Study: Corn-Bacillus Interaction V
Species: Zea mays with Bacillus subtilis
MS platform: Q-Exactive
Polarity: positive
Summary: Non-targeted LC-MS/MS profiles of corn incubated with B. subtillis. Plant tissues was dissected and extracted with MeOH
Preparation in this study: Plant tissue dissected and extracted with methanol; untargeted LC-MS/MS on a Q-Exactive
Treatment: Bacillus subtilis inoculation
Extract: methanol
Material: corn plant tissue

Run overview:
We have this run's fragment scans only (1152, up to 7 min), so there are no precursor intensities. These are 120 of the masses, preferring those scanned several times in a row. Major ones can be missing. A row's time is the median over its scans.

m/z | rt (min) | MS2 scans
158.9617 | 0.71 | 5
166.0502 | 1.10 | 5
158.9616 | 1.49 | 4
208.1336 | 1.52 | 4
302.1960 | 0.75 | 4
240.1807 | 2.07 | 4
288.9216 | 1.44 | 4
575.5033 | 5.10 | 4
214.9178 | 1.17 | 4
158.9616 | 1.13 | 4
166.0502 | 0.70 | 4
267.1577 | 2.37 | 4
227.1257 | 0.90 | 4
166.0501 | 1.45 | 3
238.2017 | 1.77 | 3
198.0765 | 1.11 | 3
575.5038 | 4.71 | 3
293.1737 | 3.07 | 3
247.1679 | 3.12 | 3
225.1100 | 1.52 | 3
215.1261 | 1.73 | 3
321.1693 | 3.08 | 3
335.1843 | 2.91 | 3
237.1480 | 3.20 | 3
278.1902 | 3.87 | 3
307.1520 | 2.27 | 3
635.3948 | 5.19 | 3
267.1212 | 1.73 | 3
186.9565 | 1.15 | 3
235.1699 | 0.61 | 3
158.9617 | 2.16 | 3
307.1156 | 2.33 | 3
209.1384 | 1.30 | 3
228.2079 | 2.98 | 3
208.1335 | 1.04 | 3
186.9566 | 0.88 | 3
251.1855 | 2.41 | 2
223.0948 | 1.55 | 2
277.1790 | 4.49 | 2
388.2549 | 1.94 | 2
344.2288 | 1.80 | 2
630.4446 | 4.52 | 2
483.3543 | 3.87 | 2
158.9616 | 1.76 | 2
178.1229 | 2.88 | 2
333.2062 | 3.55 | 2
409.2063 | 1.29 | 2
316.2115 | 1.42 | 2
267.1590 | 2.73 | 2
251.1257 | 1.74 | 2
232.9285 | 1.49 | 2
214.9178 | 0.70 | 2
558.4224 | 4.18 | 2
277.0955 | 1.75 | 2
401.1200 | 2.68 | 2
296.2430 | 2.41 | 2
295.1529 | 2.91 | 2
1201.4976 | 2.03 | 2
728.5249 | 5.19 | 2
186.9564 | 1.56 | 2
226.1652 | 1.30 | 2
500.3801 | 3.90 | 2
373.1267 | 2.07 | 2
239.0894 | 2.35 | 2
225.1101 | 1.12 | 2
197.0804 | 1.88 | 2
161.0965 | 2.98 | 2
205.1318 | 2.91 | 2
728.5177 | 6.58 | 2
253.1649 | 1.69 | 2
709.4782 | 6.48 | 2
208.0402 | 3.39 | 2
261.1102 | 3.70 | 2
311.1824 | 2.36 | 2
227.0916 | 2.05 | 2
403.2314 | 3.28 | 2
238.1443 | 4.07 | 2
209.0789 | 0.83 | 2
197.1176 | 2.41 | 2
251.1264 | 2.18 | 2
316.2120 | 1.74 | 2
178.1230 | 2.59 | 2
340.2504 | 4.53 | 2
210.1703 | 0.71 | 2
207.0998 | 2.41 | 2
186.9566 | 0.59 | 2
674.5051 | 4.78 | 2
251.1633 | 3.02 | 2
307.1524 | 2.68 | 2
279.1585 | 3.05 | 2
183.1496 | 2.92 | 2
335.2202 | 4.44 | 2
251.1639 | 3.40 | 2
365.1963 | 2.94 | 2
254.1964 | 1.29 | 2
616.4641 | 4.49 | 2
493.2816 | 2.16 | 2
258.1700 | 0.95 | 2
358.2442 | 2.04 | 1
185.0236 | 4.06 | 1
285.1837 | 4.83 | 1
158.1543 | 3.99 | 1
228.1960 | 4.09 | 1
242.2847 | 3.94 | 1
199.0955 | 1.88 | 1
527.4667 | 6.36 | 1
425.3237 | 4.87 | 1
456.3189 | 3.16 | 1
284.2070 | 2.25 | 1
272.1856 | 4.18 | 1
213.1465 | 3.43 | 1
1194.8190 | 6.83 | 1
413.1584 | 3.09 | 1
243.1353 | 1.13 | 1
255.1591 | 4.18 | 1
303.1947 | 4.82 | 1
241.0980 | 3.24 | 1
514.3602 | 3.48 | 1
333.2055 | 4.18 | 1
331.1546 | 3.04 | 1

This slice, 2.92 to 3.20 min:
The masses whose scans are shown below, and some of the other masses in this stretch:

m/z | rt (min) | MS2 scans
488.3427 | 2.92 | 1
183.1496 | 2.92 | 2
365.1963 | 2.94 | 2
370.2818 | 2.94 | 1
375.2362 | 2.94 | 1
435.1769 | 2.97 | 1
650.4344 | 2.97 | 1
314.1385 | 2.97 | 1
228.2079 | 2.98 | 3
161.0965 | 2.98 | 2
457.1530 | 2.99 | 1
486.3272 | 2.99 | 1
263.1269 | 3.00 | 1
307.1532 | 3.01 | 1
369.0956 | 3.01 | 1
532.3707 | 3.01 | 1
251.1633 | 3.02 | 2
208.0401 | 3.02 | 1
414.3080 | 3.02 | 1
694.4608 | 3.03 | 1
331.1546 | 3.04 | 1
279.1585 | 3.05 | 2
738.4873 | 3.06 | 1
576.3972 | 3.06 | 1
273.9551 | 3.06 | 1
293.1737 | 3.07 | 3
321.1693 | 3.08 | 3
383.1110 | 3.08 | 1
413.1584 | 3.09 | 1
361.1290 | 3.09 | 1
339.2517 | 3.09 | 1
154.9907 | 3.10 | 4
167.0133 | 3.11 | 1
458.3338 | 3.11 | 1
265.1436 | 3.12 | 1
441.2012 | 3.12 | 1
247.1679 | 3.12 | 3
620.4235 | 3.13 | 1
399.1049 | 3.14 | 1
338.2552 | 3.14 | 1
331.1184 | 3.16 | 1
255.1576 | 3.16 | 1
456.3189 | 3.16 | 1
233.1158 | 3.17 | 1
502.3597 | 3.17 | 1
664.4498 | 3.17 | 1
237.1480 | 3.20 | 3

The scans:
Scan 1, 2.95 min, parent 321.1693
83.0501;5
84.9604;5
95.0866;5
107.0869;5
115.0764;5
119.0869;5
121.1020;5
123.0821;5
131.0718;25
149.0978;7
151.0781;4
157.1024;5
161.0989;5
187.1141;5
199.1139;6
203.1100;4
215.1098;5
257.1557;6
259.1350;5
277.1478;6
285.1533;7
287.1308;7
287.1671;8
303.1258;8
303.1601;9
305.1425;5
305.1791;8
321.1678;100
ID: Best ion formula, uncertain: C18H25O5+. This scan alone may not settle the call.

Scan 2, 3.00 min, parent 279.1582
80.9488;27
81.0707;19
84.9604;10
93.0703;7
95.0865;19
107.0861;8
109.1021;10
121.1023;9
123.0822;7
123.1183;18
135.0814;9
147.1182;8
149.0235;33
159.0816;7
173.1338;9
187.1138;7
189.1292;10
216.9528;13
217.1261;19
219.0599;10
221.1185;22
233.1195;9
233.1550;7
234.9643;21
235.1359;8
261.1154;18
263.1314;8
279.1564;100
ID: By mass alone: 107.0861 C8H11+, 93.0703 C7H9+, 81.0707 C6H9+. No formula scored well. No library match.

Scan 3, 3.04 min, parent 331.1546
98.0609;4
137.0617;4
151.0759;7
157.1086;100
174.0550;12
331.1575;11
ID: The ion is C19H23O5+. This scan alone may not settle the call. Some main peaks are unassigned, so the spectrum may be mixed.

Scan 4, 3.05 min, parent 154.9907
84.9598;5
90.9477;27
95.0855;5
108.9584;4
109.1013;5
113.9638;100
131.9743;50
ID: Reads as iron adduct ion (FeC4H7N2O+). Estimated probability 0.92.

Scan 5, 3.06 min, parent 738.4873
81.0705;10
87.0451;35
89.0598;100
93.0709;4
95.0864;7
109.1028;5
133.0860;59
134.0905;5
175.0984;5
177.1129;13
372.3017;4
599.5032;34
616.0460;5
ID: Ion C33H72NO16+, likely [M+NH4]+ of C33H68O16; structure open. Estimated probability 0.77. Class: Organooxygen compounds.
Annotated peaks:
81.0705 C6H9+
87.0451 C4H7O2+
89.0598 C4H9O2+
95.0864 C7H11+
133.0860 C6H13O3+
177.1129 C8H17O4+
Candidates for C33H68O16 [M+NH4]+, with the chance of each:
CCCOCCOCCOCCOCCOCCOCCOCCOCCOCCOCCOCCOCCOCCOCCOCCO 0.20
none of these 0.80

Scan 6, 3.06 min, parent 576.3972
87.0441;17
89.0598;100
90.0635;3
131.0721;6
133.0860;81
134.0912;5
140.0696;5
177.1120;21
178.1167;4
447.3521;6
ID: Best ion formula, uncertain: C26H58NO12+. Estimated probability 0.51.
Annotated peaks:
87.0441 C4H7O2+
89.0598 C4H9O2+
133.0860 C6H13O3+
177.1120 C8H17O4+

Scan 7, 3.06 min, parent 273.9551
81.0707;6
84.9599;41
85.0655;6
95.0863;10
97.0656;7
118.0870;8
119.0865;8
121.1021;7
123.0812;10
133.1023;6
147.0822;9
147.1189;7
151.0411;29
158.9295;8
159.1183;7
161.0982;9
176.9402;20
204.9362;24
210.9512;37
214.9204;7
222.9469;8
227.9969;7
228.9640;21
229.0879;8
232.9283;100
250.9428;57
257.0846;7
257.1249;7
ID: Reads as calcium adduct ion (CaC3H8NO9S+). Estimated probability 0.52.

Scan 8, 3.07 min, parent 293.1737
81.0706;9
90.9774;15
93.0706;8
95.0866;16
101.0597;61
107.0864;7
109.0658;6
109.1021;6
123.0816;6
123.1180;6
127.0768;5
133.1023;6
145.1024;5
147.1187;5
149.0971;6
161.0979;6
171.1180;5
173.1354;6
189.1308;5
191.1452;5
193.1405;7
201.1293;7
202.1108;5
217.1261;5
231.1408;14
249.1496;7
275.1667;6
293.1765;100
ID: The ion is C17H25O4+. This scan alone may not settle the call. Estimated probability 0.95.
Annotated peaks:
81.0706 C6H9+
93.0706 C7H9+
101.0597 C5H9O2+
107.0864 C8H11+
109.1021 C8H13+
149.0971 C10H13O+
249.1496 C15H21O3+ (C2H4O lost)
293.1765 precursor

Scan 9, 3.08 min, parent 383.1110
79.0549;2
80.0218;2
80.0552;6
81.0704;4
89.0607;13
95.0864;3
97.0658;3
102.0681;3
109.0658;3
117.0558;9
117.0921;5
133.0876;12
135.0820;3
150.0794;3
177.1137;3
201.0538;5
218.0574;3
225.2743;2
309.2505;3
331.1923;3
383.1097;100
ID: Best ion formula, uncertain: C19H20NaO7+. This scan alone may not settle the call.

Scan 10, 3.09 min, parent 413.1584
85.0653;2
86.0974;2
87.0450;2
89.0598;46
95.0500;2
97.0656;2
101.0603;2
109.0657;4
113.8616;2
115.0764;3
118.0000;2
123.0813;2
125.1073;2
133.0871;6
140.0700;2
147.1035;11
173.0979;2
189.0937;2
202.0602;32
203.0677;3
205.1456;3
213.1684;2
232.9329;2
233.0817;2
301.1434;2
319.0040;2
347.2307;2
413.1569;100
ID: Best ion formula, uncertain: C21H26NaO7+. This scan alone may not settle the call. Estimated probability 0.69.
Annotated peaks:
85.0653 C5H9O+
89.0598 C4H9O2+
101.0603 C5H9O2+
109.0657 C7H9O+
115.0764 C6H11O2+
202.0602 C10H11NaO3+•
203.0677 C10H12NaO3+
233.0817 C13H13O4+
301.1434 C18H21O4+
413.1569 precursor
Candidates for C21H26O7 [M+Na]+, with the chance of each:
CC=Cc1cc(O)c(OC(C)C(O)c2cc(OC)c(O)c(OC)c2)c(OC)c1 0.17
none of these 0.83

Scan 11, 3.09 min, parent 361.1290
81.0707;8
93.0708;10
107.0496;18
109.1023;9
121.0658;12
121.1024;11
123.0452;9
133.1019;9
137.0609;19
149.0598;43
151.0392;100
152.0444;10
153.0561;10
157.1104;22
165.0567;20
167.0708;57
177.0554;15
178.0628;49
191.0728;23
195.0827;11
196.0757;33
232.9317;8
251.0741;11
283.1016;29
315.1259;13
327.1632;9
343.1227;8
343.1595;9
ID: Ion C19H21O7+, likely [M+H]+ of C19H20O7; structure open. Estimated probability 0.80.
Annotated peaks:
81.0707 C6H9+
93.0708 C7H9+
107.0496 C7H7O+
121.0658 C8H9O+
133.1019 C10H13+
149.0598 C9H9O2+
151.0392 C8H7O3+
167.0708 C9H11O3+
177.0554 C10H9O3+
178.0628 C10H10O3+•
Candidates for C19H20O7 [M+H]+, with the chance of each:
COc1cc(C(=O)C(CO)Oc2ccc(C(C)=O)cc2OC)ccc1O (in silico) 0.07
COc1cc(C(=O)C(CO)Oc2ccccc2OC)ccc1OC(C)=O 0.04
none of these 0.89

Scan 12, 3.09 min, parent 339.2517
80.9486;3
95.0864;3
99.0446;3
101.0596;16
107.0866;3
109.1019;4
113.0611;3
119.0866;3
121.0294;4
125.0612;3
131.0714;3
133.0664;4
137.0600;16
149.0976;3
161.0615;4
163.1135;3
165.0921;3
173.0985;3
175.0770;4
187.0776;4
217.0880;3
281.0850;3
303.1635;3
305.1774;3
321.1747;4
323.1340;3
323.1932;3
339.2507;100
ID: By mass alone: 109.1019 C8H13+, 101.0596 C5H9O2+, 99.0446 C5H7O2+. Formula candidates: C20H35O4+ 0.10. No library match.

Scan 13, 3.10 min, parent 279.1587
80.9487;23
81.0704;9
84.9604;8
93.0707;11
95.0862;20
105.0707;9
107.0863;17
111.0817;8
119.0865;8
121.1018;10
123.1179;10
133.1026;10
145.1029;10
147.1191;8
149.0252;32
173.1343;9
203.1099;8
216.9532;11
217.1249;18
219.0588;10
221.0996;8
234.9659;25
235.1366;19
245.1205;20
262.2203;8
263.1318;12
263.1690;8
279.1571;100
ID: By mass alone: 121.1018 C9H13+, 107.0863 C8H11+, 105.0707 C8H9+, 95.0862 C7H11+, 93.0707 C7H9+, 81.0704 C6H9+. No formula scored well. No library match.

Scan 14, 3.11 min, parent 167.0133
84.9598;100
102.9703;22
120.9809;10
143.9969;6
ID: Reads as inorganic or metal-containing ion. Estimated probability 0.80.

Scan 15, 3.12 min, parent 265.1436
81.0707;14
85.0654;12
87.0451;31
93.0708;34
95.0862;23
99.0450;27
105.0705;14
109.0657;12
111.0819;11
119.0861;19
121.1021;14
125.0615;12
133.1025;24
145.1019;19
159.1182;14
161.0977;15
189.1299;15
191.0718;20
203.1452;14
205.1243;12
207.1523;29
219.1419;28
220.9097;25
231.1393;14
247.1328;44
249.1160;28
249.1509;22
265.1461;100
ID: Losses from the precursor: H2O to 247.1328, C6H10O4 to 119.0861. By mass alone: 145.1019 C11H13+, 119.0861 C9H11+, 105.0705 C8H9+, 95.0862 C7H11+, 85.0654 C5H9O+. No formula scored well. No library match.

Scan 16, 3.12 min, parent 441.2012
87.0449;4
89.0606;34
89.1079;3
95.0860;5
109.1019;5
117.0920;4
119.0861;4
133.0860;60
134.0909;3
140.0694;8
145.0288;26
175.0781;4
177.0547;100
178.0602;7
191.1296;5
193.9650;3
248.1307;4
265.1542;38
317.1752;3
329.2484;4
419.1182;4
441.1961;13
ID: Likely Diferuloyl putrescine, COc1cc(C=CC(=O)NCCCCNC(=O)C=Cc2ccc(O)c(OC)c2)ccc1O (C24H28N2O6, [M+H]+). Estimated probability 0.72. Class: Cinnamic acids and derivatives.
Annotated peaks:
87.0449 C4H7O2+
95.0860 C7H11+
109.1019 C8H13+
117.0920 C6H13O2+
145.0288 C9H5O2+
177.0547 C10H9O3+ feruloyl acylium
265.1542 C14H21N2O3+
Candidates for C24H28N2O6 [M+H]+, with the chance of each:
Diferuloyl putrescine, COc1cc(C=CC(=O)NCCCCNC(=O)C=Cc2ccc(O)c(OC)c2)ccc1O 0.72
none of these 0.28

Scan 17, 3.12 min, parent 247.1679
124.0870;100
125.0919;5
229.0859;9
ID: Best ion formula, uncertain: C12H19N6+. This scan alone may not settle the call. Estimated probability 0.87.
Annotated peaks:
124.0870 C6H10N3+

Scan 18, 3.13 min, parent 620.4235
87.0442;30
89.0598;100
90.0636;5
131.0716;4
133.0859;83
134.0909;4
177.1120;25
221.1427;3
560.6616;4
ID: Best ion formula, uncertain: C28H62NO13+. Estimated probability 0.51.
Annotated peaks:
87.0442 C4H7O2+
89.0598 C4H9O2+
133.0859 C6H13O3+
177.1120 C8H17O4+

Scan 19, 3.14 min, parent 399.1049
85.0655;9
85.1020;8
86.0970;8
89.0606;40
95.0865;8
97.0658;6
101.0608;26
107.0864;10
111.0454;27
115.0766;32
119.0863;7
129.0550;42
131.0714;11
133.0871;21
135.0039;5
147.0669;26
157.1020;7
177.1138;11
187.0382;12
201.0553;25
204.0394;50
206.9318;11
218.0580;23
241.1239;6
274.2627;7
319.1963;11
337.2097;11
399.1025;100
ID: By mass alone: 157.1020 C12H13+, 129.0550 C6H9O3+, 119.0863 C9H11+, 86.0970 C5H12N+, 85.1020 C6H13+, 85.0655 C5H9O+. No formula scored well. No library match.

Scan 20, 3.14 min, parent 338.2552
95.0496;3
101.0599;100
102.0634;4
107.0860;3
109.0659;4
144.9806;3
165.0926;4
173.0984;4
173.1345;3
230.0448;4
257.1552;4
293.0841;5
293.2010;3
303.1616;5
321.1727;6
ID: Ion C16H36NO6+, likely [M+NH4]+ of C16H32O6; structure open. This scan alone may not settle the call. Estimated probability 0.87.
Annotated peaks:
101.0599 C5H9O2+

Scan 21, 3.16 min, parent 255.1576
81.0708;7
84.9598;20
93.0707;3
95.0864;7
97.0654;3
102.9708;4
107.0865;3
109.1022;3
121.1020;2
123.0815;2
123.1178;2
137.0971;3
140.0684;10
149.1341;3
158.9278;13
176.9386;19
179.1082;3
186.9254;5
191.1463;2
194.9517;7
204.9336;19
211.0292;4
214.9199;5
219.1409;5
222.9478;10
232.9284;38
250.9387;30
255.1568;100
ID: Best ion formula, uncertain: C12H24NaO4+. Another ion of the same compound would help confirm this. Some main peaks are unassigned, so the spectrum may be mixed.

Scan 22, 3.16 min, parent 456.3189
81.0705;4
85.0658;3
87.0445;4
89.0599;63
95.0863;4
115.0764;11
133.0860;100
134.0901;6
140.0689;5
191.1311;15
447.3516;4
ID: Best ion formula, uncertain: C21H46NO9+. Estimated probability 0.65.
Annotated peaks:
87.0445 C4H7O2+
89.0599 C4H9O2+
133.0860 C6H13O3+
191.1311 C12H17NO+•

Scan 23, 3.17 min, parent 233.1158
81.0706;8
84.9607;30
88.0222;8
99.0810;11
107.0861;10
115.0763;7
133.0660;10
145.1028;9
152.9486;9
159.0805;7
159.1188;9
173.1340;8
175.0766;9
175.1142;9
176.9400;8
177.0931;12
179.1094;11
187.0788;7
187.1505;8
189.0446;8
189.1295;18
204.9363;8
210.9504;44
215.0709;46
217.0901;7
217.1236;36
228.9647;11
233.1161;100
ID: Best ion formula, uncertain: C12H18NaO3+. This scan alone may not settle the call.

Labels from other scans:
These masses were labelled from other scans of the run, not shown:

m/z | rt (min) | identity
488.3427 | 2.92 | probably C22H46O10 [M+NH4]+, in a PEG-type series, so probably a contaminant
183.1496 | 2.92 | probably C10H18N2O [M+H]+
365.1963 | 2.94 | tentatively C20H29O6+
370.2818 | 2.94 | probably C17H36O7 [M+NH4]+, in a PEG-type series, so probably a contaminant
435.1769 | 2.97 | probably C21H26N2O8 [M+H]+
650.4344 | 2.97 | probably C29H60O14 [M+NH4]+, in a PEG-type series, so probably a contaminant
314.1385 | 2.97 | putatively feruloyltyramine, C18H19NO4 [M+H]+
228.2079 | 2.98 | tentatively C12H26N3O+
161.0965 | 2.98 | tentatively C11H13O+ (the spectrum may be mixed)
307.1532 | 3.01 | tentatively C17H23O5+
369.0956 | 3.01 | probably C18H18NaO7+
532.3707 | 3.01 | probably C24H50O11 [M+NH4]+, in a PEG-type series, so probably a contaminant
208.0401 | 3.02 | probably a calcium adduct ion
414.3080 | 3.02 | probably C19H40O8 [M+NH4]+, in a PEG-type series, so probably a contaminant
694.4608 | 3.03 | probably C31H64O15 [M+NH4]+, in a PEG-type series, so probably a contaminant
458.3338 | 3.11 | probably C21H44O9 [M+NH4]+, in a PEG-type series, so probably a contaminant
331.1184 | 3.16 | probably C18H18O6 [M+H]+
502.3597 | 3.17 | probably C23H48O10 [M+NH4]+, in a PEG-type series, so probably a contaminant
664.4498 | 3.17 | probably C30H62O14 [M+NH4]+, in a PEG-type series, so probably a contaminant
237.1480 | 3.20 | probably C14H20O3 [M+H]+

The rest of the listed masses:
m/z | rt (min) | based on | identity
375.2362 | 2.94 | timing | probably [M+Na]+ of the molecule that gives 370.2818 (C17H36O7), in a PEG-type series, so probably a contaminant
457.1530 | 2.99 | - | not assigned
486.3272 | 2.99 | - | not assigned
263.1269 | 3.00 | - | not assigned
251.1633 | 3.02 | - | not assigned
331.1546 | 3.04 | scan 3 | probably C19H23O5+ (the spectrum may be mixed)
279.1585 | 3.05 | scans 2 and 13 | not assigned
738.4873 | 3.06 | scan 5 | probably C33H68O16 [M+NH4]+, in a PEG-type series, so probably a contaminant
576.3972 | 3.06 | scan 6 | tentatively C26H58NO12+, in a PEG-type series, so probably a contaminant
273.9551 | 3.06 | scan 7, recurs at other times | probably a calcium adduct ion (perhaps background, or a peak's tail)
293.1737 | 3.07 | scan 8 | probably C17H25O4+
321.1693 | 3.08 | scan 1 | tentatively C18H25O5+
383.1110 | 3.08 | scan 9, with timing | probably [M+Na]+ of the molecule that gives 361.1290 (C19H20O7)
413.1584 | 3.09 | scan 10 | tentatively C21H26NaO7+
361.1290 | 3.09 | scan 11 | probably C19H20O7 [M+H]+
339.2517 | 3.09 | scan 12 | not assigned
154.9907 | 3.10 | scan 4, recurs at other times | probably an iron adduct ion (perhaps background, or a peak's tail)
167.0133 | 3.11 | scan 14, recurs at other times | probably an inorganic or metal-containing ion (perhaps background, or a peak's tail)
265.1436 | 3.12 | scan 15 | not assigned
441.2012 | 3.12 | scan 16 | likely Diferuloyl putrescine, C24H28N2O6 [M+H]+
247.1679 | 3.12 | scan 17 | tentatively C12H19N6+
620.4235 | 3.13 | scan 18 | tentatively C28H62NO13+, in a PEG-type series, so probably a contaminant
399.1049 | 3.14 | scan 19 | not assigned
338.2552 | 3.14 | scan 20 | probably C16H32O6 [M+NH4]+
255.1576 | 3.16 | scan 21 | tentatively C12H24NaO4+ (the spectrum may be mixed)
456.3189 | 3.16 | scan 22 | tentatively C21H46NO9+
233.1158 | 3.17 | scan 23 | tentatively C12H18NaO3+

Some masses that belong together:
- At 2.94 min, 2 masses probably come from one molecule, C17H36O7, in a PEG-type series, so probably a contaminant: 370.2818 [M+NH4]+ and 375.2362 [M+Na]+.
- At 3.09 min, 2 masses probably come from one molecule, C19H20O7: 361.1290 [M+H]+ and 383.1110 [M+Na]+.